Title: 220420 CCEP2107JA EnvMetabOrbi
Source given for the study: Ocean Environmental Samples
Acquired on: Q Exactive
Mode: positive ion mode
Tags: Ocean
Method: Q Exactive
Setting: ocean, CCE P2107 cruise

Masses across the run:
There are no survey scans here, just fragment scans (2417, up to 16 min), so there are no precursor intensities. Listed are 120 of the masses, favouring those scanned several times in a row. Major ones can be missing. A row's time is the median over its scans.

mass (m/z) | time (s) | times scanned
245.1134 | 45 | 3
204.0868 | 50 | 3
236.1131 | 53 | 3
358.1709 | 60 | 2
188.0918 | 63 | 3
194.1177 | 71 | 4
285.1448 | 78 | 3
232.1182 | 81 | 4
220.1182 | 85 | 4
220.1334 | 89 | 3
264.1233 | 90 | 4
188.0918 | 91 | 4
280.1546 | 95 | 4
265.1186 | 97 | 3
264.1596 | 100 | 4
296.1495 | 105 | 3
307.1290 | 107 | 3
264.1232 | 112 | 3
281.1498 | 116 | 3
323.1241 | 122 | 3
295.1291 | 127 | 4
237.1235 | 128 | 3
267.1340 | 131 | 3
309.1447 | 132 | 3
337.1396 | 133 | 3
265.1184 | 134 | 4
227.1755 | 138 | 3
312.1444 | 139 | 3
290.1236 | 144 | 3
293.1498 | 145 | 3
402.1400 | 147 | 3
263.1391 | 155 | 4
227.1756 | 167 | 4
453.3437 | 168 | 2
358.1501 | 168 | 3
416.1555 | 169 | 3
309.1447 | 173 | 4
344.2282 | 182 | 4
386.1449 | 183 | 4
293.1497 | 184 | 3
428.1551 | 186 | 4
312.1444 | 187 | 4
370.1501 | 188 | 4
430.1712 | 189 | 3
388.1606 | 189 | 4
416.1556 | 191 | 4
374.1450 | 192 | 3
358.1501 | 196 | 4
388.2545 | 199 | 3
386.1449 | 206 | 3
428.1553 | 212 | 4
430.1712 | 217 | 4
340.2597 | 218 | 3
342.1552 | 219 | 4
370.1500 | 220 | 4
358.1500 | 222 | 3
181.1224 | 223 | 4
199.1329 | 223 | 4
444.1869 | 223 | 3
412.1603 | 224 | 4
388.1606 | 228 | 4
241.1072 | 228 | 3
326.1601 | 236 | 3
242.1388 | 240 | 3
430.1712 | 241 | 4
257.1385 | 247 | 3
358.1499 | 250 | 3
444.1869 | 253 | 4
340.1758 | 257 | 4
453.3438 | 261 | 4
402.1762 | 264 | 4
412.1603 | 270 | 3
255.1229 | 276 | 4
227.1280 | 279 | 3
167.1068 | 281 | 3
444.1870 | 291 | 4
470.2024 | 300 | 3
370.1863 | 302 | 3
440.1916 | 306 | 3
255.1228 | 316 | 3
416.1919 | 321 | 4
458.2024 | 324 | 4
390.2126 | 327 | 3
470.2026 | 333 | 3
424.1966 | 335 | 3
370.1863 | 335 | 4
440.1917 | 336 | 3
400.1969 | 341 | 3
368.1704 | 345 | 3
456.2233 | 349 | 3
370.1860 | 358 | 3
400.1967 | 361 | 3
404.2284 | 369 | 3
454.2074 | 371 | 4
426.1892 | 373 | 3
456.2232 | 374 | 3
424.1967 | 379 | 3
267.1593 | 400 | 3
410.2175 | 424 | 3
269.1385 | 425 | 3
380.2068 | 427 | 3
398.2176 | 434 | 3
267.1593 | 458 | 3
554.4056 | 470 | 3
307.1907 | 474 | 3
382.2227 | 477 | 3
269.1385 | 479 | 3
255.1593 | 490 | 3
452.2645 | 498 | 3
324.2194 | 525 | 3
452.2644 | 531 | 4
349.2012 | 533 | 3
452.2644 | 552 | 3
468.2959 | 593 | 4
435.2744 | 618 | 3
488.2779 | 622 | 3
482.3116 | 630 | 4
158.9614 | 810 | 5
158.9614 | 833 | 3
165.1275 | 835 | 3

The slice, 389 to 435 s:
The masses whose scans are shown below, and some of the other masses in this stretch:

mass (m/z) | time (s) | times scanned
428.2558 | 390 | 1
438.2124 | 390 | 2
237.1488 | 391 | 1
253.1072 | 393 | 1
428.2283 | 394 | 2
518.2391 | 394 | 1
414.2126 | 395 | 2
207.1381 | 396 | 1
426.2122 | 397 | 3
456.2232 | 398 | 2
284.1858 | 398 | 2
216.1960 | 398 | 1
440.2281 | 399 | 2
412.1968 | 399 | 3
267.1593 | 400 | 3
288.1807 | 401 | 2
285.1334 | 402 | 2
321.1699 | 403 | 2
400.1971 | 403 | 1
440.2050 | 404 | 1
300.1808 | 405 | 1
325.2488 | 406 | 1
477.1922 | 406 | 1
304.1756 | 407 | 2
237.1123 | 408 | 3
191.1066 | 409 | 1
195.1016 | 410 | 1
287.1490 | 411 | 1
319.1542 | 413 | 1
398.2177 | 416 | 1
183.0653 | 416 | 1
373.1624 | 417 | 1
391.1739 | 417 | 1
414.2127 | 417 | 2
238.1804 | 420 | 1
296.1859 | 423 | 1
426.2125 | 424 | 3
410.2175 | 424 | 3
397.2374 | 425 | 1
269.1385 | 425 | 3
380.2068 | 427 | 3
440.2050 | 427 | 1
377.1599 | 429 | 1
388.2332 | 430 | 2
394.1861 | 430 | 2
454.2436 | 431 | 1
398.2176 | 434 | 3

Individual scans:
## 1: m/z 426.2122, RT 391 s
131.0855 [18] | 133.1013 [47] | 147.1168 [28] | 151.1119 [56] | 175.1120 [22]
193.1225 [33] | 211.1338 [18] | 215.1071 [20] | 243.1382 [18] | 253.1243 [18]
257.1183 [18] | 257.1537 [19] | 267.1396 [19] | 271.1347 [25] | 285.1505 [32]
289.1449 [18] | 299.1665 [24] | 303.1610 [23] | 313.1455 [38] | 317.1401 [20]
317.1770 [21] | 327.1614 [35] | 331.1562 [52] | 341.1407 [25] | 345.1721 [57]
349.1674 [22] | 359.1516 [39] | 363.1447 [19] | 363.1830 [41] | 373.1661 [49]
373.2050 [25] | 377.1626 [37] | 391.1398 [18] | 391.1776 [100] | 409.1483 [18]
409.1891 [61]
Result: Ion formula C21H32NO8+; adduct and structure open. A better scan would help confirm this.

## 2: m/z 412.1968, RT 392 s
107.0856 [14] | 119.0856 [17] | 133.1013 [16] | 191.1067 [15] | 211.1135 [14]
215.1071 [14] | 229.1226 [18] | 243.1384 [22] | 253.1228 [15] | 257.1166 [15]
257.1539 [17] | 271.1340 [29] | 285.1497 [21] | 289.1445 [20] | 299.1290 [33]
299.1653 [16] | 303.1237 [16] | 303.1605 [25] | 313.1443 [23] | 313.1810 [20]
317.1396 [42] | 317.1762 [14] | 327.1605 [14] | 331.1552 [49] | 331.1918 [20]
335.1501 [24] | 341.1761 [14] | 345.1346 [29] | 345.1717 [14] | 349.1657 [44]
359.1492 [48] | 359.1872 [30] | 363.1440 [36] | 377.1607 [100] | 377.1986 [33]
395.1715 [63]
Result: Ion C20H30NO8+, likely [M+NH4]+ of C20H26O8; structure open.
Peak formulas, by exact mass: 107.0856: C8H11+ | 119.0856: C9H11+ | 191.1067: C12H15O2+ | 215.1071: C14H15O2+ | 229.1226: C15H17O2+ | 243.1384: C16H19O2+ | 253.1228: C17H17O2+ | 257.1539: C17H21O2+ | 271.1340: C17H19O3+ | 285.1497: C18H21O3+ | 289.1445: C17H21O4+ | 299.1290: C18H19O4+ | 299.1653: C19H23O3+ | 303.1237: C17H19O5+ | 313.1443: C19H21O4+ | 317.1396: C18H21O5+ | 331.1552: C19H23O5+ | 335.1501: C18H23O6+ loss of C2H7NO2 | 345.1346: C19H21O6+ | 349.1657: C19H25O6+ loss of CH5NO2 | 359.1492: C20H23O6+ loss of 2 H2O + NH3 | 363.1440: C19H23O7+ | 377.1607: C20H25O7+ loss of H2O + NH3 | 395.1715: C20H27O8+ loss of NH3

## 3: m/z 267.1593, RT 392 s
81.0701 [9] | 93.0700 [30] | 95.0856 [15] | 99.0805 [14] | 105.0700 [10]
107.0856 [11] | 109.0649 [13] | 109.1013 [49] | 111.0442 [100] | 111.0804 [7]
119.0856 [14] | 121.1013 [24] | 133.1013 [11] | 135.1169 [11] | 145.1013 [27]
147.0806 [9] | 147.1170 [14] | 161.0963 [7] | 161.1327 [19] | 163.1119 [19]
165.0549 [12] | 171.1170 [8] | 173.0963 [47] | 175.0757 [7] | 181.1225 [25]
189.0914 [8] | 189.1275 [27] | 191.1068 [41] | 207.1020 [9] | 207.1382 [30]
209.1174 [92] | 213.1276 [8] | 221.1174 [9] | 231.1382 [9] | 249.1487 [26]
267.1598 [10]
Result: Ion formula C15H23O4+; adduct and structure open.
Peak formulas, by exact mass: 81.0701: C6H9+ | 93.0700: C7H9+ | 95.0856: C7H11+ | 99.0805: C6H11O+ | 105.0700: C8H9+ | 107.0856: C8H11+ | 109.0649: C7H9O+ | 109.1013: C8H13+ | 111.0442: C6H7O2+ | 111.0804: C7H11O+ | 119.0856: C9H11+ | 135.1169: C10H15+ | 147.0806: C10H11O+ | 147.1170: C11H15+ | 161.0963: C11H13O+ | 161.1327: C12H17+ | 163.1119: C11H15O+ | 165.0549: C9H9O3+ | 171.1170: C13H15+ | 173.0963: C12H13O+ | 181.1225: C11H17O2+ loss of C4H6O2 | 189.0914: C12H13O2+ | 189.1275: C13H17O+ loss of C2H6O3 | 191.1068: C12H15O2+ loss of C3H8O2 | 207.1020: C12H15O3+ loss of C3H8O | 207.1382: C13H19O2+ loss of C2H4O2 | 209.1174: C12H17O3+ loss of C3H6O | 213.1276: C15H17O+ loss of 3 H2O | 221.1174: C13H17O3+ loss of C2H6O | 231.1382: C15H19O2+ loss of 2 H2O | 249.1487: C15H21O3+ loss of H2O | 267.1598: C15H23O4+ (precursor)

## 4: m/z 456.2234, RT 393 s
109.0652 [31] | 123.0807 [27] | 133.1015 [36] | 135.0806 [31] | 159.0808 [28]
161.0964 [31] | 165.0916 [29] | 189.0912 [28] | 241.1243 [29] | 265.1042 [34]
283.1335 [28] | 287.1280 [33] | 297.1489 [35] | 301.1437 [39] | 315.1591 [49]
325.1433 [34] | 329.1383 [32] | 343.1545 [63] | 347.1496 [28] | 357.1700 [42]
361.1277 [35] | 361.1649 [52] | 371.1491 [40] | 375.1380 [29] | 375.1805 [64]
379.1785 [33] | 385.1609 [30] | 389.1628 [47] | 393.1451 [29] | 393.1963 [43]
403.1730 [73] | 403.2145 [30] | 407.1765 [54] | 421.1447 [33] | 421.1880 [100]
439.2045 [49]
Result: Ion C22H34NO9+, likely [M+NH4]+ of C22H30O9; structure open.
Peak formulas, by exact mass: 109.0652: C7H9O+ | 123.0807: C8H11O+ | 135.0806: C9H11O+ | 159.0808: C11H11O+ | 161.0964: C11H13O+ | 165.0916: C10H13O2+ | 189.0912: C12H13O2+ | 297.1489: C19H21O3+ | 315.1591: C19H23O4+ | 325.1433: C20H21O4+ | 329.1383: C19H21O5+ | 343.1545: C20H23O5+ | 347.1496: C19H23O6+ | 357.1700: C21H25O5+ | 361.1277: C19H21O7+ | 361.1649: C20H25O6+ | 371.1491: C21H23O6+ | 375.1805: C21H27O6+

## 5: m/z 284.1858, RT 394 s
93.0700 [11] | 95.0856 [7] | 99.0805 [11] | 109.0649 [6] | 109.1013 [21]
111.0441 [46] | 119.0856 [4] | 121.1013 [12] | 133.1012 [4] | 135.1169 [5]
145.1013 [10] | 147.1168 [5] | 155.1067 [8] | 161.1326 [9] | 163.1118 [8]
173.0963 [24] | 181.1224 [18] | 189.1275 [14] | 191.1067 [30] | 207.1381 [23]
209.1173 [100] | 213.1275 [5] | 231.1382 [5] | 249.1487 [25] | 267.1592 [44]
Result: Ion C15H26NO4+, likely [M+NH4]+ of C15H22O4; structure open.
Peak formulas, by exact mass: 93.0700: C7H9+ | 95.0856: C7H11+ | 99.0805: C6H11O+ | 109.0649: C7H9O+ | 109.1013: C8H13+ | 111.0441: C6H7O2+ | 119.0856: C9H11+ | 135.1169: C10H15+ | 147.1168: C11H15+ | 155.1067: C9H15O2+ | 161.1326: C12H17+ | 163.1118: C11H15O+ | 173.0963: C12H13O+ | 181.1224: C11H17O2+ | 189.1275: C13H17O+ | 191.1067: C12H15O2+ | 207.1381: C13H19O2+ loss of C2H7NO2 | 209.1173: C12H17O3+ loss of C3H9NO | 213.1275: C15H17O+ | 231.1382: C15H19O2+ loss of 2 H2O + NH3 | 249.1487: C15H21O3+ loss of H2O + NH3 | 267.1592: C15H23O4+ loss of NH3

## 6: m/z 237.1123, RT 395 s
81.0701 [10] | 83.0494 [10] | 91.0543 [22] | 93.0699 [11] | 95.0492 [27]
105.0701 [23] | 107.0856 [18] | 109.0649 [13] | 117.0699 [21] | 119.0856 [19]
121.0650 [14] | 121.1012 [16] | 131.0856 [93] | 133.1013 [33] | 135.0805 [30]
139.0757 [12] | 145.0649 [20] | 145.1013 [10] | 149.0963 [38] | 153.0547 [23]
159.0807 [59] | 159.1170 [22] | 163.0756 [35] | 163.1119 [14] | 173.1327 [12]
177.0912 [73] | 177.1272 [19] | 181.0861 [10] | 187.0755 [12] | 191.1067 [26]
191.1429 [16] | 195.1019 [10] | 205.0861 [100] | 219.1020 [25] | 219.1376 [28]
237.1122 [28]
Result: Ion formula C13H17O4+; adduct and structure open.
Peak formulas, by exact mass: 81.0701: C6H9+ | 83.0494: C5H7O+ | 91.0543: C7H7+ | 93.0699: C7H9+ | 95.0492: C6H7O+ | 105.0701: C8H9+ | 107.0856: C8H11+ | 109.0649: C7H9O+ | 117.0699: C9H9+ | 119.0856: C9H11+ | 121.0650: C8H9O+ | 135.0805: C9H11O+ | 139.0757: C8H11O2+ loss of C5H6O2 | 145.0649: C10H9O+ loss of C3H8O3 | 153.0547: C8H9O3+ loss of C5H8O | 159.0807: C11H11O+ loss of C2H6O3 | 159.1170: C12H15+ loss of CH2O4 | 163.0756: C10H11O2+ loss of C3H6O2 | 163.1119: C11H15O+ loss of C2H2O3 | 177.0912: C11H13O2+ loss of C2H4O2 | 181.0861: C10H13O3+ loss of C3H4O | 187.0755: C12H11O2+ | 191.1067: C12H15O2+ loss of CH2O2 | 195.1019: C11H15O3+ loss of C2H2O | 205.0861: C12H13O3+ loss of CH4O | 219.1020: C13H15O3+ loss of H2O | 237.1122: C13H17O4+ (precursor)

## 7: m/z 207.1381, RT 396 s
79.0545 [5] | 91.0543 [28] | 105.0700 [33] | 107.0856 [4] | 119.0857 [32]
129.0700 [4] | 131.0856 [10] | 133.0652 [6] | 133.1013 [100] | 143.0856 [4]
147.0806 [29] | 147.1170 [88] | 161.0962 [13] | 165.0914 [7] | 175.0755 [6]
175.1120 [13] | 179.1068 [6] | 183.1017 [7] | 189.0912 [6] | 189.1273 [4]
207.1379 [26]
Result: Ion formula C13H19O2+; adduct and structure open.
Peak formulas, by exact mass: 79.0545: C6H7+ | 91.0543: C7H7+ | 105.0700: C8H9+ | 107.0856: C8H11+ | 119.0857: C9H11+ loss of C4H8O2 | 129.0700: C10H9+ | 133.0652: C9H9O+ loss of C4H10O | 143.0856: C11H11+ | 147.0806: C10H11O+ loss of C3H8O | 147.1170: C11H15+ loss of C2H4O2 | 161.0962: C11H13O+ loss of C2H6O | 165.0914: C10H13O2+ loss of C3H6 | 175.1120: C12H15O+ loss of CH4O | 179.1068: C11H15O2+ loss of C2H4 | 189.1273: C13H17O+ loss of H2O | 207.1379: C13H19O2+ (precursor)

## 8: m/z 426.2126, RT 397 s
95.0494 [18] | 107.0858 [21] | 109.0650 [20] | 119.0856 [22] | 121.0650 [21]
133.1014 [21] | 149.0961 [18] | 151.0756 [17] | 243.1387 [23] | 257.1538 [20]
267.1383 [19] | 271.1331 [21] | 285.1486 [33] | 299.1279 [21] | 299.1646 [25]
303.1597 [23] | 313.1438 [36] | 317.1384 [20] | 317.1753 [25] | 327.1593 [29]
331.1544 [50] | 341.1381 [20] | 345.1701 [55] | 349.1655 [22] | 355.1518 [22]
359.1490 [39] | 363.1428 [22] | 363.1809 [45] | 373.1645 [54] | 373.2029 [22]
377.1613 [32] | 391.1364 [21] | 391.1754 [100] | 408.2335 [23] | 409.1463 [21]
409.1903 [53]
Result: Ion C21H32NO8+, likely [M+NH4]+ of C21H28O8; structure open.
Peak formulas, by exact mass: 95.0494: C6H7O+ | 107.0858: C8H11+ | 109.0650: C7H9O+ | 119.0856: C9H11+ | 121.0650: C8H9O+ | 151.0756: C9H11O2+ | 243.1387: C16H19O2+ | 257.1538: C17H21O2+ | 267.1383: C18H19O2+ | 285.1486: C18H21O3+ | 299.1279: C18H19O4+ | 299.1646: C19H23O3+ | 303.1597: C18H23O4+ | 313.1438: C19H21O4+ | 317.1384: C18H21O5+ | 317.1753: C19H25O4+ | 327.1593: C20H23O4+ | 331.1544: C19H23O5+ | 341.1381: C20H21O5+ | 345.1701: C20H25O5+ | 349.1655: C19H25O6+ loss of C2H7NO2 | 359.1490: C20H23O6+ | 363.1809: C20H27O6+ loss of CH5NO2 | 373.1645: C21H25O6+ loss of 2 H2O + NH3 | 391.1754: C21H27O7+ loss of H2O + NH3

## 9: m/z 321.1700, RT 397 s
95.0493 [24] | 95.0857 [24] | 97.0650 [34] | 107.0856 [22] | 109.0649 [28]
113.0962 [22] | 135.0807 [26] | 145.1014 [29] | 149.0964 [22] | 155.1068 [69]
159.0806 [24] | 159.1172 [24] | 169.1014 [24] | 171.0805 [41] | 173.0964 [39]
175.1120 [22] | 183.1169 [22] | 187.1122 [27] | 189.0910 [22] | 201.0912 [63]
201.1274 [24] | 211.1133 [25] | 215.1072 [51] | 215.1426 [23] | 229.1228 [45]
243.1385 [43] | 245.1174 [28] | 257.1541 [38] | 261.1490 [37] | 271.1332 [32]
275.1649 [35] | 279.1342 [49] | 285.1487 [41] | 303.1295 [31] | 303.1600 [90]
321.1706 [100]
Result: Ion formula C18H25O5+; adduct and structure open.
Peak formulas, by exact mass: 95.0493: C6H7O+ | 95.0857: C7H11+ | 97.0650: C6H9O+ | 107.0856: C8H11+ | 109.0649: C7H9O+ | 113.0962: C7H13O+ | 135.0807: C9H11O+ | 155.1068: C9H15O2+ | 159.0806: C11H11O+ | 159.1172: C12H15+ | 169.1014: C13H13+ | 171.0805: C12H11O+ | 173.0964: C12H13O+ | 175.1120: C12H15O+ | 183.1169: C14H15+ | 187.1122: C13H15O+ | 189.0910: C12H13O2+ | 201.0912: C13H13O2+ | 201.1274: C14H17O+ | 215.1072: C14H15O2+ | 215.1426: C15H19O+ | 229.1228: C15H17O2+ loss of C3H8O3 | 243.1385: C16H19O2+ loss of C2H6O3 | 245.1174: C15H17O3+ loss of C3H8O2 | 257.1541: C17H21O2+ loss of CH2O2 + H2O | 261.1490: C16H21O3+ loss of C2H4O2 | 271.1332: C17H19O3+ | 275.1649: C17H23O3+ loss of CH2O2 | 285.1487: C18H21O3+ loss of 2 H2O | 303.1600: C18H23O4+ loss of H2O | 321.1706: C18H25O5+ (precursor)

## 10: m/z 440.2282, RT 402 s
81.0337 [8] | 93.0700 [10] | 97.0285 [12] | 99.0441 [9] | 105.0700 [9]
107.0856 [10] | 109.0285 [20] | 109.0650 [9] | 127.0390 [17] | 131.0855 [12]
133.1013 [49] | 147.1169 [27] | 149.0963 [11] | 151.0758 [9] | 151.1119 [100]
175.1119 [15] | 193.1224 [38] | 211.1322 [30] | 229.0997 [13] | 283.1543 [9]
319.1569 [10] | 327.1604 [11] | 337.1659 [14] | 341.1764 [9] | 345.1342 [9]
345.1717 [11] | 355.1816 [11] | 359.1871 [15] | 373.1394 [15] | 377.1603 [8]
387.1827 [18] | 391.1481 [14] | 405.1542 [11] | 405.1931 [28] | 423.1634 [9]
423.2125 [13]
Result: Ion C22H34NO8+, likely [M+NH4]+ of C22H30O8; structure open.
Peak formulas, by exact mass: 81.0337: C5H5O+ | 93.0700: C7H9+ | 97.0285: C5H5O2+ | 99.0441: C5H7O2+ | 105.0700: C8H9+ | 107.0856: C8H11+ | 109.0285: C6H5O2+ | 109.0650: C7H9O+ | 127.0390: C6H7O3+ | 147.1169: C11H15+ | 151.0758: C9H11O2+ | 151.1119: C10H15O+ | 175.1119: C12H15O+ | 193.1224: C12H17O2+ | 211.1322: C12H19O3+ | 283.1543: C15H23O5+ | 319.1569: C21H21NO2+• | 327.1604: C20H23O4+ | 337.1659: C18H25O6+ | 345.1342: C19H21O6+ | 377.1603: C20H25O7+

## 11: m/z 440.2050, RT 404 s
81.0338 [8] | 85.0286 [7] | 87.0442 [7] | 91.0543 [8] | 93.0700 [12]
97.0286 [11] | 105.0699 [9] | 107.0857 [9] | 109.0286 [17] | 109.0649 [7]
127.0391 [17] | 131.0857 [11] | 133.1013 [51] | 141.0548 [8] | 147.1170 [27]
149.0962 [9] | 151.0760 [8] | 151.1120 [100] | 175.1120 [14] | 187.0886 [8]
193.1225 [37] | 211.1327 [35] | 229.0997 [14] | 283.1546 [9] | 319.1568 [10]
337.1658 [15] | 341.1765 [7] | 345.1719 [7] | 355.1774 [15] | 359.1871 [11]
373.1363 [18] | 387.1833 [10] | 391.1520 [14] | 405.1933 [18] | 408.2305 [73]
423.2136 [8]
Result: Fragments with one fitting formula: 151.1120 C10H15O+, 147.1170 C11H15+, 141.0548 C7H9O3+, 127.0391 C6H7O3+, 109.0649 C7H9O+, 109.0286 C6H5O2+, 107.0857 C8H11+, 105.0699 C8H9+, 97.0286 C5H5O2+, 93.0700 C7H9+, 91.0543 C7H7+, 87.0442 C4H7O2+, 85.0286 C4H5O2+, 81.0338 C5H5O+. No confident formula. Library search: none.

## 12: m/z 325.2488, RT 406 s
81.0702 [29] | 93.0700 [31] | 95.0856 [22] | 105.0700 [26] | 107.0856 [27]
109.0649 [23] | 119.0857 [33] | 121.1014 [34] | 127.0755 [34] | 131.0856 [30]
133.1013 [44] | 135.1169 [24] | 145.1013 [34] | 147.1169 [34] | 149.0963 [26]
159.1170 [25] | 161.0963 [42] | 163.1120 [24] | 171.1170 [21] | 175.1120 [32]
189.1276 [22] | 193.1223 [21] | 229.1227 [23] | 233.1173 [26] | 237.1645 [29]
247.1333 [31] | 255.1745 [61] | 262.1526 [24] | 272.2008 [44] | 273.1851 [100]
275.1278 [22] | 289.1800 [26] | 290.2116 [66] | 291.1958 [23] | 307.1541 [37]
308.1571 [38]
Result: Best ion formula, uncertain: C18H33N2O3+. The call may need more than this one scan.
Peak formulas, by exact mass: 81.0702: C6H9+ | 93.0700: C7H9+ | 95.0856: C7H11+ | 105.0700: C8H9+ | 107.0856: C8H11+ | 109.0649: C7H9O+ | 119.0857: C9H11+ | 127.0755: C7H11O2+ | 135.1169: C10H15+ | 147.1169: C11H15+ | 159.1170: C12H15+ | 161.0963: C11H13O+ | 163.1120: C11H15O+ | 171.1170: C13H15+ | 175.1120: C12H15O+ | 193.1223: C12H17O2+ | 272.2008: C18H26NO+ loss of 2 H2O + NH3 | 290.2116: C18H28NO2+ loss of H2O + NH3

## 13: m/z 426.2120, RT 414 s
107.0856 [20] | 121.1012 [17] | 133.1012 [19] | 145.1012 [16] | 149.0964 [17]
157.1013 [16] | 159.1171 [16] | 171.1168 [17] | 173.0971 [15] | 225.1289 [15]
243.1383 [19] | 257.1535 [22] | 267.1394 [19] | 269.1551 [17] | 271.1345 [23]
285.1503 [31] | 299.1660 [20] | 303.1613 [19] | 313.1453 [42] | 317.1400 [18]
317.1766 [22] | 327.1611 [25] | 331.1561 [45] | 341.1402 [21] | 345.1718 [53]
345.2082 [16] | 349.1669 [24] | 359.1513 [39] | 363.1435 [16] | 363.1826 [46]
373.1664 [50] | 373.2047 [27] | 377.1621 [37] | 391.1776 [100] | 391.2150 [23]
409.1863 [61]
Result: Ion formula C21H32NO8+; adduct and structure open. A better scan would help confirm this.

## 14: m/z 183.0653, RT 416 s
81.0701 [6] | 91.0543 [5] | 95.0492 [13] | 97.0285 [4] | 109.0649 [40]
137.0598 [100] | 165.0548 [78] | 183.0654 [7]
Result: Tentatively 3,5-Dihydroxyphenylpropionoic acid, O=C(O)CCc1cc(O)cc(O)c1 (C9H10O4, [M+H]+).
Peak formulas, by exact mass: 81.0701: C6H9+ | 91.0543: C7H7+ loss of C2H4O4 | 95.0492: C6H7O+ loss of C3H4O3 | 97.0285: C5H5O2+ loss of C4H6O2 | 109.0649: C7H9O+ loss of C2H2O3 | 137.0598: C8H9O2+ loss of CH2O2 | 165.0548: C9H9O3+ loss of H2O | 183.0654: C9H11O4+ (precursor)
Candidates for C9H10O4 [M+H]+, with the chance of each: 3,5-Dihydroxyphenylpropionoic acid, O=C(O)CCc1cc(O)cc(O)c1 0.59 | not listed 0.41

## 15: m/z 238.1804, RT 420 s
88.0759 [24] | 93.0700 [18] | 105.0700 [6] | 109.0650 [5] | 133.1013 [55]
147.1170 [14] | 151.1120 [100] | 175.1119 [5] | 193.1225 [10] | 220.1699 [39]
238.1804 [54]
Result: Ion C14H24NO2+, likely [M+H]+ of C14H23NO2; structure open.
Peak formulas, by exact mass: 88.0759: C4H10NO+ | 93.0700: C7H9+ | 105.0700: C8H9+ | 109.0650: C7H9O+ | 147.1170: C11H15+ loss of C3H9NO2 | 151.1120: C10H15O+ loss of C4H9NO | 175.1119: C12H15O+ | 193.1225: C12H17O2+ loss of C2H7N | 220.1699: C14H22NO+ loss of H2O | 238.1804: C14H24NO2+ (precursor)

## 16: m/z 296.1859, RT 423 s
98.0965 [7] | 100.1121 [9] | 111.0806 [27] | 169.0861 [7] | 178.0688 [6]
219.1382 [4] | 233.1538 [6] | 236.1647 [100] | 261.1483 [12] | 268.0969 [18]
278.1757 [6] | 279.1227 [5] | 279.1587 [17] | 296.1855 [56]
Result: Ion formula C16H26NO4+; adduct and structure open.
Peak formulas, by exact mass: 98.0965: C6H12N+ | 100.1121: C6H14N+ | 111.0806: C7H11O+ | 169.0861: C9H13O3+ | 219.1382: C14H19O2+ loss of C2H7NO2 | 233.1538: C15H21O2+ loss of CH5NO2 | 236.1647: C14H22NO2+ loss of C2H4O2 | 261.1483: C16H21O3+ loss of H2O + NH3 | 278.1757: C16H24NO3+ loss of H2O | 279.1587: C16H23O4+ loss of NH3 | 296.1855: C16H26NO4+ (precursor)

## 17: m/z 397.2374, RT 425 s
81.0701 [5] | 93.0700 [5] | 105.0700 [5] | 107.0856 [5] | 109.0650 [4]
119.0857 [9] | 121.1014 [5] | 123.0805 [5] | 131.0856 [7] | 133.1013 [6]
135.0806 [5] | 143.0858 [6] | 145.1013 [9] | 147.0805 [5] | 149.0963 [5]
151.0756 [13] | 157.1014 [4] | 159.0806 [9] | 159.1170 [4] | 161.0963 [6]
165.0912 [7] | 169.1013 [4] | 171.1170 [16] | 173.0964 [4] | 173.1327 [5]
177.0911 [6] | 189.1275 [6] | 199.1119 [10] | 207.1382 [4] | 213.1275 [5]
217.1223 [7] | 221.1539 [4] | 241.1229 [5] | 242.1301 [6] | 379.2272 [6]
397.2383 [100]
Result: Ion formula C25H33O4+; adduct and structure open. Class: Prenol lipids.
Peak formulas, by exact mass: 81.0701: C6H9+ | 93.0700: C7H9+ | 105.0700: C8H9+ | 107.0856: C8H11+ | 109.0650: C7H9O+ | 119.0857: C9H11+ | 123.0805: C8H11O+ | 135.0806: C9H11O+ | 143.0858: C11H11+ | 147.0805: C10H11O+ | 151.0756: C9H11O2+ | 157.1014: C12H13+ | 159.0806: C11H11O+ | 159.1170: C12H15+ | 161.0963: C11H13O+ | 165.0912: C10H13O2+ | 169.1013: C13H13+ | 171.1170: C13H15+ | 173.0964: C12H13O+ | 173.1327: C13H17+ | 177.0911: C11H13O2+ | 189.1275: C13H17O+ | 199.1119: C14H15O+ | 207.1382: C13H19O2+ | 213.1275: C15H17O+ | 217.1223: C14H17O2+ | 221.1539: C14H21O2+ | 241.1229: C16H17O2+ | 242.1301: C16H18O2+• | 379.2272: C25H31O3+ loss of H2O | 397.2383: C25H33O4+ (precursor)

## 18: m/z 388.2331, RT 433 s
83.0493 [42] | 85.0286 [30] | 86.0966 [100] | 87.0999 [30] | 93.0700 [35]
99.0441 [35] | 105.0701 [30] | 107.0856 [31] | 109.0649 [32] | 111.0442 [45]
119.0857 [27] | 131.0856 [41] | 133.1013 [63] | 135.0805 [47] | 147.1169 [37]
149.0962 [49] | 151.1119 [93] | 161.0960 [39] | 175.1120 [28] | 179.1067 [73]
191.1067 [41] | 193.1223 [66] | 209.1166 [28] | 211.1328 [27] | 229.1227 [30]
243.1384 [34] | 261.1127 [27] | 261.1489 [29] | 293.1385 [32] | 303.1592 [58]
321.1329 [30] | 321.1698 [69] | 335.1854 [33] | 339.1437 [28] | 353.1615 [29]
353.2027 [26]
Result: Ion formula C19H34NO7+; adduct and structure open.
Peak formulas, by exact mass: 83.0493: C5H7O+ | 85.0286: C4H5O2+ | 93.0700: C7H9+ | 99.0441: C5H7O2+ | 105.0701: C8H9+ | 107.0856: C8H11+ | 109.0649: C7H9O+ | 111.0442: C6H7O2+ | 119.0857: C9H11+ | 135.0805: C9H11O+ | 147.1169: C11H15+ | 151.1119: C10H15O+ | 161.0960: C11H13O+ | 175.1120: C12H15O+ | 179.1067: C11H15O2+ | 191.1067: C12H15O2+ | 193.1223: C12H17O2+ | 209.1166: C12H17O3+ | 211.1328: C12H19O3+ | 243.1384: C16H19O2+ | 261.1489: C16H21O3+ | 293.1385: C16H21O5+ | 303.1592: C18H23O4+ | 321.1698: C18H25O5+ | 335.1854: C19H27O5+ loss of 2 H2O + NH3

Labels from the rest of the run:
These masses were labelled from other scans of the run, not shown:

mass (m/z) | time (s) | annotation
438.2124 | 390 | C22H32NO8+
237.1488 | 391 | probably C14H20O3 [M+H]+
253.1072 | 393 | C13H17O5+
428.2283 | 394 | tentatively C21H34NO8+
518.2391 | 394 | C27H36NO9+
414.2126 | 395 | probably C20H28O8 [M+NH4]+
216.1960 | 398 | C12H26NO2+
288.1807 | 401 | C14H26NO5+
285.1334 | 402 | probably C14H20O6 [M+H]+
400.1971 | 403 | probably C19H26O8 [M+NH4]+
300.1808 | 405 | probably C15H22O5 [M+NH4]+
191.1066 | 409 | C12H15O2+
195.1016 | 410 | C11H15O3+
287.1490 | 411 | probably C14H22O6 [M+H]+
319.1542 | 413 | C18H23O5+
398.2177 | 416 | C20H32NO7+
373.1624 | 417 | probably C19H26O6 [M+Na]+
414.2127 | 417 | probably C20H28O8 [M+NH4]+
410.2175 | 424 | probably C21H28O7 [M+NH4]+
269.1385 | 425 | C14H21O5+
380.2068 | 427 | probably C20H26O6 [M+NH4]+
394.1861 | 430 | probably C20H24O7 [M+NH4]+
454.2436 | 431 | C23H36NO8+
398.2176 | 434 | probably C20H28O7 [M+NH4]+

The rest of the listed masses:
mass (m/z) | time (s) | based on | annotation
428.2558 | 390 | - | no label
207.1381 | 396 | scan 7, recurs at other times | C13H19O2+ (perhaps background, or a peak's tail)
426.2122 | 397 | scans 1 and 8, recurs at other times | probably C21H28O8 [M+NH4]+ (perhaps background, or a peak's tail)
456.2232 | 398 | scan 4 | probably C22H30O9 [M+NH4]+
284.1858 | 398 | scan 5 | probably C15H22O4 [M+NH4]+
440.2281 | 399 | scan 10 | probably C22H30O8 [M+NH4]+
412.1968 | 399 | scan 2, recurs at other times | probably C20H26O8 [M+NH4]+ (perhaps background, or a peak's tail)
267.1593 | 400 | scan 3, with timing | probably [M+H]+ of the molecule that gives 284.1858 (C15H22O4)
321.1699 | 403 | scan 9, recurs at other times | C18H25O5+ (perhaps background, or a peak's tail)
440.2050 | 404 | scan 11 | no label
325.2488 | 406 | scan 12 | tentatively C18H33N2O3+
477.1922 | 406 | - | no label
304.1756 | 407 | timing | probably [M+NH4]+ of the molecule that gives 287.1490 (C14H22O6)
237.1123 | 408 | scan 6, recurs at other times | C13H17O4+ (perhaps background, or a peak's tail)
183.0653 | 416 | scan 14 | tentatively 3,5-Dihydroxyphenylpropionoic acid, C9H10O4 [M+H]+
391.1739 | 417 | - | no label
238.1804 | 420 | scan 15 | probably C14H23NO2 [M+H]+
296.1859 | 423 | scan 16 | C16H26NO4+
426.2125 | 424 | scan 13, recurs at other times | probably C21H32NO8+ (perhaps background, or a peak's tail)
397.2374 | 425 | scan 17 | C25H33O4+
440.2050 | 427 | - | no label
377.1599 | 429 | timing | probably [M+H]+ of the molecule that gives 394.1861 (C20H24O7)
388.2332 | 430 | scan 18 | C19H34NO7+

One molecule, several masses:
- At 398 s, 2 masses probably come from one molecule, C15H22O4: 284.1858 [M+NH4]+ and 267.1593 [M+H]+.
- At 411 s, 2 masses probably come from one molecule, C14H22O6: 287.1490 [M+H]+ and 304.1756 [M+NH4]+.
- At 430 s, 2 masses probably come from one molecule, C20H24O7: 394.1861 [M+NH4]+ and 377.1599 [M+H]+.